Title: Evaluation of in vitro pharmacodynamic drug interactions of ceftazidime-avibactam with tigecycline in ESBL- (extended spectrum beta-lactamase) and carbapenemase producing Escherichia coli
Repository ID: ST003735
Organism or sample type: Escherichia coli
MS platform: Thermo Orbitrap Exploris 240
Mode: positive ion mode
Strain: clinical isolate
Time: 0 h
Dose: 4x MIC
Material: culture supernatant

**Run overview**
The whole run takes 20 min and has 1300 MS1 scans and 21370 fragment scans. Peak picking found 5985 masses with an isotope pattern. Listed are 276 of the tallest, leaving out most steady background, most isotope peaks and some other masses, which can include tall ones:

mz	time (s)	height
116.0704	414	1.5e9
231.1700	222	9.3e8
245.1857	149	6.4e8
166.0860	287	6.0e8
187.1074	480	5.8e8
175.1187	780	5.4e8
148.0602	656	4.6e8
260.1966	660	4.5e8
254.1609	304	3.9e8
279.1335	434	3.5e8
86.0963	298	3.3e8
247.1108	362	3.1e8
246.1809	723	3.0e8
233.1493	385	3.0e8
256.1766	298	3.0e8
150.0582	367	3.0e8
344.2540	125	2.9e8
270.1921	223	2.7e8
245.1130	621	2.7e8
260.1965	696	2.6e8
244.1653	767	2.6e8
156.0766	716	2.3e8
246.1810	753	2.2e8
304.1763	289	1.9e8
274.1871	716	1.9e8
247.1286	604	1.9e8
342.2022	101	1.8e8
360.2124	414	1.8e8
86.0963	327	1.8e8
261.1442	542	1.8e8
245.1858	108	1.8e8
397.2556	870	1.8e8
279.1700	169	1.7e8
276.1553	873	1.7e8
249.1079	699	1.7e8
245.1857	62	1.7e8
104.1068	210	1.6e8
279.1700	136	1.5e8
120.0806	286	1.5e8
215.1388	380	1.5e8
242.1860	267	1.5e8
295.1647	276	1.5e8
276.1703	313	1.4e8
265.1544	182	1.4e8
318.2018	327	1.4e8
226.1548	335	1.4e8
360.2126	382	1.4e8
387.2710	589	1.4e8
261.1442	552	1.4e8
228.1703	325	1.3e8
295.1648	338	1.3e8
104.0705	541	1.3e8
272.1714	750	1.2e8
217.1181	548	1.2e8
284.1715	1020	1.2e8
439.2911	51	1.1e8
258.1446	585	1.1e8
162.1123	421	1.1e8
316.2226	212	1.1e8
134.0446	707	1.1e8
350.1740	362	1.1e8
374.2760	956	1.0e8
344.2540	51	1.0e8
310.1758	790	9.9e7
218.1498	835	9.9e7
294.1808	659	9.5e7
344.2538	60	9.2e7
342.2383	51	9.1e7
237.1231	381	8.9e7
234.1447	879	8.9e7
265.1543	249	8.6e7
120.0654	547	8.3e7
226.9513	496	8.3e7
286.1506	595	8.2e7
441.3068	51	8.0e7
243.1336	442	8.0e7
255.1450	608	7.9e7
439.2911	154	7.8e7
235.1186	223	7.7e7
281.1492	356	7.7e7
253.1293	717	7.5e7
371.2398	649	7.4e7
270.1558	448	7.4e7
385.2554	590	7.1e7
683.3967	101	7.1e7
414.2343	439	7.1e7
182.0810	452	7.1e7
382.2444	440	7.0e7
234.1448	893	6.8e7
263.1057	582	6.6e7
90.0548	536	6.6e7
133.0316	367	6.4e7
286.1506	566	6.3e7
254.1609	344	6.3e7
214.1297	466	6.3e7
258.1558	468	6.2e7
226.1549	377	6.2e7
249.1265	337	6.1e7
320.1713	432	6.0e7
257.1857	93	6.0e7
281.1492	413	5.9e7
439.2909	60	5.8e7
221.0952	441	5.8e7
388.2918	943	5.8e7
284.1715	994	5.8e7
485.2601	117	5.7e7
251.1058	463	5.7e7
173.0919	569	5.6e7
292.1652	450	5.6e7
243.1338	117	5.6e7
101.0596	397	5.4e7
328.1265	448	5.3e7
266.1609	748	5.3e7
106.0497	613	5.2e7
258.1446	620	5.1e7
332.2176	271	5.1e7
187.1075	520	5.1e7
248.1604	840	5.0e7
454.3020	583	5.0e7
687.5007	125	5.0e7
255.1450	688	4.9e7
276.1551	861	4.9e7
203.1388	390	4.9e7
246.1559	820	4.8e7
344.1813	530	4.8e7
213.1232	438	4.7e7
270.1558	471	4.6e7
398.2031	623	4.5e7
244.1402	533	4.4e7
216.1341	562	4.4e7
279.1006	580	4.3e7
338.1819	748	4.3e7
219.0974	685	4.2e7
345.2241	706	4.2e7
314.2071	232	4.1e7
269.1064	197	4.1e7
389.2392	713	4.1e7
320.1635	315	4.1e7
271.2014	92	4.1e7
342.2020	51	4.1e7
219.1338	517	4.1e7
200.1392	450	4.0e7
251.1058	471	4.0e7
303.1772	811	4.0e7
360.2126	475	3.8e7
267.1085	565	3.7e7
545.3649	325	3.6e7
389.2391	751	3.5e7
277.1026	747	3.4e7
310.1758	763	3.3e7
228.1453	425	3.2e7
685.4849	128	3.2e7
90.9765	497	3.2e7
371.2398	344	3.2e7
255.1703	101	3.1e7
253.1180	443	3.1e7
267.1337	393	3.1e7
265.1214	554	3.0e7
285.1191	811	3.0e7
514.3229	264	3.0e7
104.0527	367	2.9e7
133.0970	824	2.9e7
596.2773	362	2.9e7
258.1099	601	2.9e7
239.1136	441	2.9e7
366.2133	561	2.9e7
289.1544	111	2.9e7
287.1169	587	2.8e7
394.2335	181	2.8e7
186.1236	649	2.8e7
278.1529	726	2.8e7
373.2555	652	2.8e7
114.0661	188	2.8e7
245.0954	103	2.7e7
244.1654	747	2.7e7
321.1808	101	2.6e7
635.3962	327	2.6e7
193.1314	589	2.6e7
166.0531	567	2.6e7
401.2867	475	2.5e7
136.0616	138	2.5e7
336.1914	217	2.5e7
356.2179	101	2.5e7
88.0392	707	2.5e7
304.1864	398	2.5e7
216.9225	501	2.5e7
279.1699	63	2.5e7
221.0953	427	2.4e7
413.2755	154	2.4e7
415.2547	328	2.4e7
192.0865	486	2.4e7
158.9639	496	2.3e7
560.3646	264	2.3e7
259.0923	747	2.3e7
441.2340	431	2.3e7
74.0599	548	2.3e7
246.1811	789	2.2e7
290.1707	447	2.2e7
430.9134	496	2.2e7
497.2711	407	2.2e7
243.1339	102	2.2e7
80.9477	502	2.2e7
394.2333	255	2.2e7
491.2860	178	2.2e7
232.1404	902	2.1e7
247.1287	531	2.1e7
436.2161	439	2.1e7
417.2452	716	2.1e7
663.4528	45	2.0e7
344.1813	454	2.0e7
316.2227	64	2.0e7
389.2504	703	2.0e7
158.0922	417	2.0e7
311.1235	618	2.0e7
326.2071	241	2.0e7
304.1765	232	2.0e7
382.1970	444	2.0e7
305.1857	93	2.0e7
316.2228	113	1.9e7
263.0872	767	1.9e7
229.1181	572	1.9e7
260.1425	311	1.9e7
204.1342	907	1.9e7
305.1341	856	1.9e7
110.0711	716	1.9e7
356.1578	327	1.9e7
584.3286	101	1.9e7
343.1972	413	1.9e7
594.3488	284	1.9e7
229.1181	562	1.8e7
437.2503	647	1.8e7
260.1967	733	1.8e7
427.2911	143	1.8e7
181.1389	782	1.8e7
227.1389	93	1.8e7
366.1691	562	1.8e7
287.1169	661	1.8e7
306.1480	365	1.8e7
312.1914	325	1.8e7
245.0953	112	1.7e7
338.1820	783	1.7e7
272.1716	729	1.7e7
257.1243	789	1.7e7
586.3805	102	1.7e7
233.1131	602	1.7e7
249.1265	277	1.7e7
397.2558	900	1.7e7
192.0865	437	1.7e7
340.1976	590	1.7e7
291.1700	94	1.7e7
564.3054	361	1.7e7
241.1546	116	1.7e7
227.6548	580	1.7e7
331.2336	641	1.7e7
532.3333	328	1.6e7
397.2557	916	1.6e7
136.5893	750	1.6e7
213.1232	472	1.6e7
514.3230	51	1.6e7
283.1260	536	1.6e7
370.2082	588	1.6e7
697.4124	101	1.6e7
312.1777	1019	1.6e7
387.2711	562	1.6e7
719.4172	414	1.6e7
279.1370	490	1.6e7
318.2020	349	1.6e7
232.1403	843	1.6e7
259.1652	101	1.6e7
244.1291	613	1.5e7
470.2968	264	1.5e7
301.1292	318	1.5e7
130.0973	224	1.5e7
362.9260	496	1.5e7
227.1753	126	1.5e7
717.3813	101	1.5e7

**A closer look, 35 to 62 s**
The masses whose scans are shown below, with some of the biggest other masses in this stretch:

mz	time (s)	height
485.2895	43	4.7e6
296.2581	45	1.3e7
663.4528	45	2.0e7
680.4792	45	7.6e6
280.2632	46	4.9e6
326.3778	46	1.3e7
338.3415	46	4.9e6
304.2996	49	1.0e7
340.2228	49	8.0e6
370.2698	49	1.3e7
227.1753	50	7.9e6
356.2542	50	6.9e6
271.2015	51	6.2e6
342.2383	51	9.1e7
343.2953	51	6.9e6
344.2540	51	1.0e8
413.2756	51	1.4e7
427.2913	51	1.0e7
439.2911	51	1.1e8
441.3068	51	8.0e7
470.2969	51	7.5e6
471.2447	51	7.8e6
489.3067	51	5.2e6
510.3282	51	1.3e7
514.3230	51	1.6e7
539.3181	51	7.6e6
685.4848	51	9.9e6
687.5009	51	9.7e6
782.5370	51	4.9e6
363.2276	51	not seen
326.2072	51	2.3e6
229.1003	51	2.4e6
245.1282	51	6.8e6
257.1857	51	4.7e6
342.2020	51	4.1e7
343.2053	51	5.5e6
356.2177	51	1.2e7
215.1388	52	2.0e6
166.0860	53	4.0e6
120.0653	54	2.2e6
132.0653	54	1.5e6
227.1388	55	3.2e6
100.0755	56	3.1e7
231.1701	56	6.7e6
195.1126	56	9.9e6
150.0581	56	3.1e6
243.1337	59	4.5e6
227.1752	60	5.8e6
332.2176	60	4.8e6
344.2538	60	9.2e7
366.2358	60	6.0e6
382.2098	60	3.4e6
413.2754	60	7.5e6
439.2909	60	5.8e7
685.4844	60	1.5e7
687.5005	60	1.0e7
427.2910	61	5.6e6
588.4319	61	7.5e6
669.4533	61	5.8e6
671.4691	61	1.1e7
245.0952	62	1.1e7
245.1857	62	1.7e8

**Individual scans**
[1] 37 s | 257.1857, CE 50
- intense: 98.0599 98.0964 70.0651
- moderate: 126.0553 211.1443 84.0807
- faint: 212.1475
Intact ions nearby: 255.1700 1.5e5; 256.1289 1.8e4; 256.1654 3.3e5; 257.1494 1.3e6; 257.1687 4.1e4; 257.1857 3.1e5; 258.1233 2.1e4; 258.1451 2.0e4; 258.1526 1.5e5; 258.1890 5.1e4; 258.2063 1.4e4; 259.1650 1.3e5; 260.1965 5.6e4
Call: Tentative composition C13H25N2O3+. Confidence 0.83. The spectrum may be mixed.
Peak assignments:
211.1443: C11H19N2O2+
126.0553: C6H8NO2+
98.0964: C6H12N+
98.0599: C5H8NO+
84.0807: C5H10N+
70.0651: C4H8N+

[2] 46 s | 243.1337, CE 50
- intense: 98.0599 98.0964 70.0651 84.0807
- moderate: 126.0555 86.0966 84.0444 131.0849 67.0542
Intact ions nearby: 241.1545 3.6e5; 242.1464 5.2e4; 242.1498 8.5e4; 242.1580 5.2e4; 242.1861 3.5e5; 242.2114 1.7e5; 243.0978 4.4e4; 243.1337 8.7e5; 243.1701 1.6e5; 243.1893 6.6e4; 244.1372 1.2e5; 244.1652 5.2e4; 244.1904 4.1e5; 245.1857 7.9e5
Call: Ion formula C11H19N2O4+; adduct and structure open. Confidence 0.99.
Peak assignments:
131.0849: C10H11+
126.0555: C6H8NO2+
98.0964: C6H12N+
98.0599: C5H8NO+
86.0966: C5H12N+
84.0807: C5H10N+
84.0444: C4H6NO+
70.0651: C4H8N+
67.0542: C5H7+

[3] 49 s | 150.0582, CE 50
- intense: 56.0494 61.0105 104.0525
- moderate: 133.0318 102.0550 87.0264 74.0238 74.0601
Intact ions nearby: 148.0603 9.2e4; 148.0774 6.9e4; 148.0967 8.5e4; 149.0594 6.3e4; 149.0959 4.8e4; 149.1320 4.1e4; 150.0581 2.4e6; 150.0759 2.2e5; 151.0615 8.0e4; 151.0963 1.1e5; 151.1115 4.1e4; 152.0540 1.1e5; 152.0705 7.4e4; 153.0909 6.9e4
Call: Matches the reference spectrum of Methionine. Formula C5H11NO2S, ion [M+H]+, structure CSCCC(N)C(=O)O. A positional isomer or stereoisomer could give the same spectrum. (Carboxylic acids and derivatives).
Peak assignments:
133.0318: C5H9O2S+
104.0525: C4H10NS+
102.0550: C4H8NO2+
87.0264: C4H7S+
74.0601: C3H8NO+
74.0238: C2H4NO2+
61.0105: C2H5S+
56.0494: C3H6N+

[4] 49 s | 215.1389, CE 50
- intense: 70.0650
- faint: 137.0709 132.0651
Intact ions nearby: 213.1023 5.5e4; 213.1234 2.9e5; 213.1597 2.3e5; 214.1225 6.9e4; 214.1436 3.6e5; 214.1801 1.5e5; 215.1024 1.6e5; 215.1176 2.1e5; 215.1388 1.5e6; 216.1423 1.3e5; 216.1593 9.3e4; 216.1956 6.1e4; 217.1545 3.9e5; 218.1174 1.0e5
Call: Ion formula C10H19N2O3+; adduct and structure open. Confidence 1.00. Class: Carboxylic acids and derivatives.
Peak assignments:
137.0709: C7H9N2O+
132.0651: C5H10NO3+
70.0650: C4H8N+

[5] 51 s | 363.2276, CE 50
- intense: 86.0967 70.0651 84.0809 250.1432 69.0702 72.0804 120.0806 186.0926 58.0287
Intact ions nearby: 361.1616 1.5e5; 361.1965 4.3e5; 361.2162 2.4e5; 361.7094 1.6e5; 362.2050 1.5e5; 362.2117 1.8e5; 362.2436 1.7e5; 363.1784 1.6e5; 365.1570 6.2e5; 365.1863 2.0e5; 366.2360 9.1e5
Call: Tentative composition C20H31N2O4+. Confidence 0.76.
Peak assignments:
250.1432: C14H20NO3+
120.0806: C8H10N+
86.0967: C5H12N+
84.0809: C5H10N+
72.0804: C4H10N+
70.0651: C4H8N+
69.0702: C5H9+
58.0287: C2H4NO+

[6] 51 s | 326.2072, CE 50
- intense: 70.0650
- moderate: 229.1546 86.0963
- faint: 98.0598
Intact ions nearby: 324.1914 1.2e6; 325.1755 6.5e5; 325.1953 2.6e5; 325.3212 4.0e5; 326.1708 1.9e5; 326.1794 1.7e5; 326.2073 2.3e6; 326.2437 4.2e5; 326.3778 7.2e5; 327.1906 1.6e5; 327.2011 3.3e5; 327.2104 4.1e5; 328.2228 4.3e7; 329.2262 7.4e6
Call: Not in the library, but it fragments like diprotin A (CCC(C)C(N)C(=O)N1CCCC1C(=O)NC(C(=O)O)C(C)CC) offset by -16.0313 = -CH4. So [M+H]+ of C16H27N3O4. The scaffold is a hypothesis.
Peak assignments:
229.1546: C11H21N2O3+
98.0598: C5H8NO+
86.0963: C5H12N+
70.0650: C4H8N+

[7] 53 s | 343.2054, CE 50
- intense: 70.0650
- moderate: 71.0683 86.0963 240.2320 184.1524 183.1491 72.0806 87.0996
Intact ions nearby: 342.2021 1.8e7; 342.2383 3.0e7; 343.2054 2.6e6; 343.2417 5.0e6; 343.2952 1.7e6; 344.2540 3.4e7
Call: C16H28N3O5+; most likely C16H27N3O5 as [M+H]+. No structure assigned. What was isolated is the M+1 isotope of that ion. Confidence 0.91. The spectrum may be mixed.

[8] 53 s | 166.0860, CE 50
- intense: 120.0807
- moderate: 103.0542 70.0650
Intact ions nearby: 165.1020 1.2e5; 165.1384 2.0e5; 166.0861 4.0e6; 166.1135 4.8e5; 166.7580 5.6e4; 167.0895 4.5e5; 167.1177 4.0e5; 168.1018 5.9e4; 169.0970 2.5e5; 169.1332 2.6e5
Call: Level 2: Phenylalanine | C9H11NO2 | [M+H]+ | NC(Cc1ccccc1)C(=O)O. Compound class: Organic acids and derivatives / Carboxylic acids and derivatives.
Peak assignments:
120.0807: C8H10N+
103.0542: C8H7+

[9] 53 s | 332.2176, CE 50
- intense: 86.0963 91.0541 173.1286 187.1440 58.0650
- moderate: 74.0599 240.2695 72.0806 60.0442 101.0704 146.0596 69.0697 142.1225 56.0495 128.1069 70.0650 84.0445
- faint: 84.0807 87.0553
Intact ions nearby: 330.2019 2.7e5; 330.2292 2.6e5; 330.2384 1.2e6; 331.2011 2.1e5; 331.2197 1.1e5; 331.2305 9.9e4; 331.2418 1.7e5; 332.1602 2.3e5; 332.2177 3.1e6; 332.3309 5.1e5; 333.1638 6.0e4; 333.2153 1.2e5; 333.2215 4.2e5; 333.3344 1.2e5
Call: C15H30N3O5+; most likely C15H29N3O5 as [M+H]+. No structure assigned. Confidence 0.98. Class: Carboxylic acids and derivatives.
Peak assignments:
187.1440: C9H19N2O2+
173.1286: C8H17N2O2+
146.0596: C9H8NO+
142.1225: C8H16NO+
128.1069: C7H14NO+
101.0704: C4H9N2O+
91.0541: C7H7+
87.0553: C3H7N2O+
86.0963: C5H12N+
84.0807: C5H10N+
84.0445: C4H6NO+
74.0599: C3H8NO+
72.0806: C4H10N+
70.0650: C4H8N+
69.0697: C5H9+
60.0442: C2H6NO+
58.0650: C3H8N+
56.0495: C3H6N+

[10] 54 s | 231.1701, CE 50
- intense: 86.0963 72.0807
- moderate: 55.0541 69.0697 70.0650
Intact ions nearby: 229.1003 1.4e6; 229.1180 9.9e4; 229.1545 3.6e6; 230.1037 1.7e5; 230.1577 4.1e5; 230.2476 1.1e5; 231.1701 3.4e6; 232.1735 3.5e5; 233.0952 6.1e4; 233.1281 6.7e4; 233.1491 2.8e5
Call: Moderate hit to ValylIsoleucine, C(=O)(NC(C(=O)O)C(C)CC)C(N)C(C)C; C11H22N2O3 as [M+H]+. The formula is firmer than the structure. The isomer Leucylvaline (CC(C)CC(N)C(=O)NC(C(=O)O)C(C)C) fits about as well. Compound class: Carboxylic acids and derivatives.
Peak assignments:
86.0963: C5H12N+
72.0807: C4H10N+
70.0650: C4H8N+
55.0541: C4H7+

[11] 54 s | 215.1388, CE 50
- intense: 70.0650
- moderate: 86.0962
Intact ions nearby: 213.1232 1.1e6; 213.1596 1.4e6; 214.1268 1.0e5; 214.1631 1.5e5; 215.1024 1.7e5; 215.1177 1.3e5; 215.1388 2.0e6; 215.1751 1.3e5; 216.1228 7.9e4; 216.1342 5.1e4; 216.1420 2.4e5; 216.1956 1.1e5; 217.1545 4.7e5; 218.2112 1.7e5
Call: C10H18N2O3, [M+H]+: H-Pro-Val-OH or an isomer (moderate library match). CC(C)C(NC(=O)C1CCCN1)C(=O)O. Belongs to Organic acids and derivatives / Carboxylic acids and derivatives.
Peak assignments:
86.0962: C5H12N+
70.0650: C4H8N+

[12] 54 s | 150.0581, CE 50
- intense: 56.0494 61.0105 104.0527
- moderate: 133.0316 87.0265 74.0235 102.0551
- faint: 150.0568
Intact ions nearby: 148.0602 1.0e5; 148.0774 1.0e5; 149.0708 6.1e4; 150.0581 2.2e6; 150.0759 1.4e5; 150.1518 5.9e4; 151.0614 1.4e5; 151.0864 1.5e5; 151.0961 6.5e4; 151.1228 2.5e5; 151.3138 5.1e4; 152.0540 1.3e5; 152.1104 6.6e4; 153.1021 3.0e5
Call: Putatively Methionine (C5H11NO2S, [M+H]+): CSCCC(N)C(=O)O. Belongs to Carboxylic acids and derivatives.
Peak assignments:
150.0568: precursor
133.0316: C5H9O2S+
104.0527: C4H10NS+
102.0551: C4H8NO2+
87.0265: C4H7S+
74.0235: C2H4NO2+
61.0105: C2H5S+
56.0494: C3H6N+

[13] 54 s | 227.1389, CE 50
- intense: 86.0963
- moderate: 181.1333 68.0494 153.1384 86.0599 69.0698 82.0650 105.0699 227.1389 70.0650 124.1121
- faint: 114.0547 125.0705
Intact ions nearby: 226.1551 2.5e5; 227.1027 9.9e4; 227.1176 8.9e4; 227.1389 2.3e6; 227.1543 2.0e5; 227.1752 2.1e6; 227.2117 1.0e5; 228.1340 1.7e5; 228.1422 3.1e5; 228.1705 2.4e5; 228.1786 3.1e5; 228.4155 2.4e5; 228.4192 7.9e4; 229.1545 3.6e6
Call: C11H19N2O3+; most likely C11H18N2O3 as [M+H]+. No structure assigned. Confidence 0.89. Class: Carboxylic acids and derivatives. The spectrum may be mixed.
Candidates for C11H18N2O3 [M+H]+, with the chance of each:
CC(C)CC1NC(=O)C2C(O)CCN2C1=O, p=0.06
CCC(C)C1NC(=O)C2C(O)CCN2C1=O, p=0.06
CC(C)CC1N=C(O)C2CCC(O)N2C1=O, p=0.05
Staphyloamide A, CCC(C)C1NC(=O)C2(O)CCCN2C1=O, p=0.04
something else, p=0.79
Peak assignments:
227.1389: precursor
181.1333: C10H17N2O+
153.1384: C9H17N2+
125.0705: C6H9N2O+
124.1121: C8H14N+
114.0547: C5H8NO2+
105.0699: C8H9+
86.0963: C5H12N+
86.0599: C4H8NO+
82.0650: C5H8N+
70.0650: C4H8N+
69.0698: C5H9+
68.0494: C4H6N+

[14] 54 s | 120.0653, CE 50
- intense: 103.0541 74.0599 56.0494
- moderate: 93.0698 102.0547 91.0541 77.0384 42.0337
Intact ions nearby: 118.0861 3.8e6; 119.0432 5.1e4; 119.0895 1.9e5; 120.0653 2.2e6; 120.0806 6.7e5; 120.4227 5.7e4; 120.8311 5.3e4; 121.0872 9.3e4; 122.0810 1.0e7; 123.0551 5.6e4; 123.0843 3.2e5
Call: Ion formula C4H10NO3+; adduct and structure open. Confidence 1.00. Class: Carboxylic acids and derivatives.
Peak assignments:
102.0547: C4H8NO2+
74.0599: C3H8NO+
56.0494: C3H6N+
42.0337: C2H4N+

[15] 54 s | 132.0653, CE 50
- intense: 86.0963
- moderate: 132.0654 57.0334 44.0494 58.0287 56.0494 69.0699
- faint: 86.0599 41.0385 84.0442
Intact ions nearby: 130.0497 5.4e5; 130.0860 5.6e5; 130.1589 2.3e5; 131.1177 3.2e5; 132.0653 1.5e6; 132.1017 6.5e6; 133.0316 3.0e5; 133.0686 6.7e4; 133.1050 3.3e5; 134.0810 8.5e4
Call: Ion formula C5H10NO3+; adduct and structure open. Some main peaks are unassigned, so the spectrum may be mixed. The spectrum may be mixed.

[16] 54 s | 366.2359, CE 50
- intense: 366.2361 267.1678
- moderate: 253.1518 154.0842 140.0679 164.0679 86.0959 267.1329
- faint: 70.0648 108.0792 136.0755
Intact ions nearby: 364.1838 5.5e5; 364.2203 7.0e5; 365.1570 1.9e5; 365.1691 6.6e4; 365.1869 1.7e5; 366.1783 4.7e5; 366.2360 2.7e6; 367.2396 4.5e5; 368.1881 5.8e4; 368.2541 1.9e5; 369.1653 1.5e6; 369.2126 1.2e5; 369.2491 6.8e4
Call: C17H33N3NaO4+; most likely C17H33N3O4 as [M+Na]+. No structure assigned. Confidence 1.00.
Peak assignments:
366.2361: precursor
267.1678: C12H24N2NaO3+
253.1518: C11H22N2NaO3+
164.0679: C7H11NNaO2+
154.0842: C6H13NNaO2+
140.0679: C5H11NNaO2+
136.0755: C8H10NO+
108.0792: C5H11NNa+
86.0959: C5H12N+
70.0648: C4H8N+

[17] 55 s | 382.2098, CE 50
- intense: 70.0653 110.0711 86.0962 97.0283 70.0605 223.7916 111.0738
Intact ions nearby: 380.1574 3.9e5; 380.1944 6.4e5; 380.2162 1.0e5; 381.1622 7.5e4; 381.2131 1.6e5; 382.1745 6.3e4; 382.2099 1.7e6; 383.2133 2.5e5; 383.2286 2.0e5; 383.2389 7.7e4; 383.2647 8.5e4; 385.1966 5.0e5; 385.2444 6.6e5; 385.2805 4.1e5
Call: Comes out with scan 16, and together they fit one molecule, C17H33N3O4, as [M+Na]+ there and [M+K]+ here. Tentatively Leu-Ile-Val, CCC(C)C(NC(=O)C(N)CC(C)C)C(=O)NC(C(=O)O)C(C)C or a related isomer (C17H33N3O4, [M+K]+). This ion alone may not settle the call. Confidence 0.51.
Peak assignments:
110.0711: C5H8N3+
97.0283: C5H5O2+
86.0962: C5H12N+
70.0653: C4H8N+

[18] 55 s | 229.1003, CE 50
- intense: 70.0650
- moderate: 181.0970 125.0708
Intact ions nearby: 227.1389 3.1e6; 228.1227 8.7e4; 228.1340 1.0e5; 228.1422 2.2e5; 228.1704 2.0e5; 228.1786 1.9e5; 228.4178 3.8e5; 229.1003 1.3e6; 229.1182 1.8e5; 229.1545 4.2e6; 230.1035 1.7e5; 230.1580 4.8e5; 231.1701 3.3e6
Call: C10H17N2O2S+; most likely C10H16N2O2S as [M+H]+. No structure assigned. Confidence 0.97. Class: Carboxylic acids and derivatives.
Candidates for C10H16N2O2S [M+H]+, with the chance of each:
cyclo(methionylpropyl), CSCCC1NC(=O)C2CCCN2C1=O, p=0.49
something else, p=0.51
Peak assignments:
181.0970: C9H13N2O2+
125.0708: C6H9N2O+
70.0650: C4H8N+

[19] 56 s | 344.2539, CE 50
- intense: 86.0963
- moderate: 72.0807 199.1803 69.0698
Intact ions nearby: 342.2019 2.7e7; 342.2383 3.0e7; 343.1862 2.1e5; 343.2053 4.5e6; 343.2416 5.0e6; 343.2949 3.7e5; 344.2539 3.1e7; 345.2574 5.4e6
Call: Comes out with scan 17, and together they fit one molecule, C17H33N3O4, as [M+K]+ there and [M+H]+ here. So this ion is probably C17H34N3O4+.
Candidates for C17H33N3O4 [M+H]+, with the chance of each:
Ile-Ile-Val, CCC(C)C(N)C(=O)NC(C(=O)NC(C(=O)O)C(C)C)C(C)CC, p=0.18
Leu-Ile-Val, CCC(C)C(NC(=O)C(N)CC(C)C)C(=O)NC(C(=O)O)C(C)C, p=0.07
Ile-Leu-Val, CCC(C)C(N)C(=O)NC(CC(C)C)C(=O)NC(C(=O)O)C(C)C, p=0.07
Leu-Leu-Val, CC(C)CC(N)C(=O)NC(CC(C)C)C(=O)NC(C(=O)O)C(C)C, p=0.05
something else, p=0.63
Peak assignments:
199.1803: C11H23N2O+
86.0963: C5H12N+
72.0807: C4H10N+
69.0698: C5H9+

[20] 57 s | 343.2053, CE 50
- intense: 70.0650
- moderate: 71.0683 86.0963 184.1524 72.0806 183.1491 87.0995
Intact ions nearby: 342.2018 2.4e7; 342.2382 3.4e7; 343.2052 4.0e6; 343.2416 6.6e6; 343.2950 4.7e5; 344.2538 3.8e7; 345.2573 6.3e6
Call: C16H28N3O5+; most likely C16H27N3O5 as [M+H]+. No structure assigned. What was isolated is the M+1 isotope of that ion. Confidence 0.91. The spectrum may be mixed.

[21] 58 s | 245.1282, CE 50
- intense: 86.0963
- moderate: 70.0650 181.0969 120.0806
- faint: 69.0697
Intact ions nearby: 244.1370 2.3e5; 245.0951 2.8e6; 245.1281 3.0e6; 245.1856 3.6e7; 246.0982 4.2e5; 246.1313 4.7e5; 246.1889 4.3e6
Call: Tentatively cyclo(L-Phe-D-Pro), O=C1NC(Cc2ccccc2)C(=O)N2CCCC12 or a related isomer (C14H16N2O2, [M+H]+). Confidence 0.64. The spectrum may be mixed.
Candidates for C14H16N2O2 [M+H]+, with the chance of each:
cyclo(L-Phe-D-Pro), O=C1NC(Cc2ccccc2)C(=O)N2CCCC12, p=0.44
something else, p=0.56
Peak assignments:
181.0969: C9H13N2O2+
120.0806: C8H10N+
86.0963: C5H12N+
70.0650: C4H8N+
69.0697: C5H9+

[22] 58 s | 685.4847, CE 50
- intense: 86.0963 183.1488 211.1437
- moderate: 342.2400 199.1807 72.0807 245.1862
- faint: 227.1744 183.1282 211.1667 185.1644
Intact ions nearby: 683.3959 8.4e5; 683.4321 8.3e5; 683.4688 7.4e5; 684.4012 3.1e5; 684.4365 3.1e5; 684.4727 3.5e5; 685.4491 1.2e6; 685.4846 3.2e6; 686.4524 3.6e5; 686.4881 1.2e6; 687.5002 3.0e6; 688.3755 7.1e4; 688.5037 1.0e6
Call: Small ions: 86.0963 C5H12N+, 72.0807 C4H10N+. Tentative formulas, best first: C33H69N2O12+, score 0.15. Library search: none.

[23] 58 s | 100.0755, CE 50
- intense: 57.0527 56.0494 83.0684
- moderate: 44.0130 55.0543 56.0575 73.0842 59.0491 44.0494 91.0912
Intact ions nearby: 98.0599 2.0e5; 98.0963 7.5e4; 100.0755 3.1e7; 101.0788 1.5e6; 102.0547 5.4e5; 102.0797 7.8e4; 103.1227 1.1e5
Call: Ion formula C5H10NO+; adduct and structure open. Some main peaks are unassigned, so the spectrum may be mixed.

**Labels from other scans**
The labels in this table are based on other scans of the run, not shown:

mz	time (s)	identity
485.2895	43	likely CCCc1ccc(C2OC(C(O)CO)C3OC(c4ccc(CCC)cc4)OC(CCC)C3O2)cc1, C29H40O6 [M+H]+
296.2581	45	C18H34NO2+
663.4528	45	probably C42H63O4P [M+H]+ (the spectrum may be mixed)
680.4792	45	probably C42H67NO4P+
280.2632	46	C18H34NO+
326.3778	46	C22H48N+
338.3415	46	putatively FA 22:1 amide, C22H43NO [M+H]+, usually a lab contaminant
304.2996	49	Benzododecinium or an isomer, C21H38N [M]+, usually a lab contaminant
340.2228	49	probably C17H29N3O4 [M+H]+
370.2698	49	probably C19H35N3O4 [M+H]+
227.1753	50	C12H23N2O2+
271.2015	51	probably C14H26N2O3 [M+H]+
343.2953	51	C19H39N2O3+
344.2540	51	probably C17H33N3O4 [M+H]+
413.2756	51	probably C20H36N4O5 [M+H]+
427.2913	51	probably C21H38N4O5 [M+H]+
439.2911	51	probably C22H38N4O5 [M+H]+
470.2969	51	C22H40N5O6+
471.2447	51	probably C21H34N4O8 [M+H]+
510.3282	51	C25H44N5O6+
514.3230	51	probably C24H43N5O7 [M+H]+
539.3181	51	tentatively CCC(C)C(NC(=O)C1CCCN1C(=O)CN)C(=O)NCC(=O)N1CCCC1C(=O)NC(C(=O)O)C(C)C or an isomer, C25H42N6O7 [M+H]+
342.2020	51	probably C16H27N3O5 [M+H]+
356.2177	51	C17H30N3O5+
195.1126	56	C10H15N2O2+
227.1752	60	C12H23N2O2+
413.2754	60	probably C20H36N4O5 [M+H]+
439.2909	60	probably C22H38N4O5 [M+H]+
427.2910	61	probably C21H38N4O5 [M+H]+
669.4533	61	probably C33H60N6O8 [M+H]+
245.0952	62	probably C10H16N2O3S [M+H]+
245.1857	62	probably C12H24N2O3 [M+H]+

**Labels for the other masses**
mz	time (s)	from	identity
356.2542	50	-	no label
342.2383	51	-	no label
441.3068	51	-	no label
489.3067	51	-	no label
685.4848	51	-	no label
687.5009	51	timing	probably [2M+H]+ of the molecule that gives 344.2540 (C17H33N3O4)
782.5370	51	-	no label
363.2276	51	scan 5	tentatively C20H31N2O4+ (not in the survey scan, so doubtful)
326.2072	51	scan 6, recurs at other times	probably C16H27N3O4 [M+H]+ (perhaps background, or a peak's tail)
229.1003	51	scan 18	probably C10H16N2O2S [M+H]+
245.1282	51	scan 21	tentatively cyclo(L-Phe-D-Pro) or an isomer, C14H16N2O2 [M+H]+ (the spectrum may be mixed)
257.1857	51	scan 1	tentatively C13H25N2O3+ (the spectrum may be mixed)
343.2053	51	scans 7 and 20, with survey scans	probably an isotope peak of 342.2020
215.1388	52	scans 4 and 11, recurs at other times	tentatively H-Pro-Val-OH or an isomer, C10H18N2O3 [M+H]+ (perhaps background, or a peak's tail)
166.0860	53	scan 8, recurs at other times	putatively Phenylalanine, C9H11NO2 [M+H]+ (perhaps background, or a peak's tail)
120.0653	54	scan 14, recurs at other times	C4H10NO3+ (perhaps background, or a peak's tail)
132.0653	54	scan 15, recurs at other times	probably C5H10NO3+ (the spectrum may be mixed) (perhaps background, or a peak's tail)
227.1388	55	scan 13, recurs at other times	probably C11H18N2O3 [M+H]+ (the spectrum may be mixed) (perhaps background, or a peak's tail)
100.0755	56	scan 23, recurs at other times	probably C5H10NO+ (the spectrum may be mixed) (perhaps background, or a peak's tail)
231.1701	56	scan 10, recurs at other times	tentatively ValylIsoleucine or an isomer, C11H22N2O3 [M+H]+ (perhaps background, or a peak's tail)
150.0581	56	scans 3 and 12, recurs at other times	putatively Methionine, C5H11NO2S [M+H]+ (perhaps background, or a peak's tail)
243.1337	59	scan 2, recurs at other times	C11H19N2O4+ (perhaps background, or a peak's tail)
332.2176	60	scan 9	probably C15H29N3O5 [M+H]+
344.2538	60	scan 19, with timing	probably [M+H]+ of the molecule that gives 382.2098 (tentatively Leu-Ile-Val or an isomer)
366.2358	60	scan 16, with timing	probably [M+Na]+ of the molecule that gives 382.2098 (tentatively Leu-Ile-Val or an isomer)
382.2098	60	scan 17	tentatively Leu-Ile-Val or an isomer, C17H33N3O4 [M+K]+
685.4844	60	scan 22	no label
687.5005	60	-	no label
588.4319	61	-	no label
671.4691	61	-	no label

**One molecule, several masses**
- At 51 s, 2 masses probably come from one molecule, C17H33N3O4: 344.2540 [M+H]+ and 687.5009 [2M+H]+.
- At 60 s, 3 masses probably come from one molecule, tentatively Leu-Ile-Val or an isomer (C17H33N3O4): 382.2098 [M+K]+, 344.2538 [M+H]+ and 366.2358 [M+Na]+.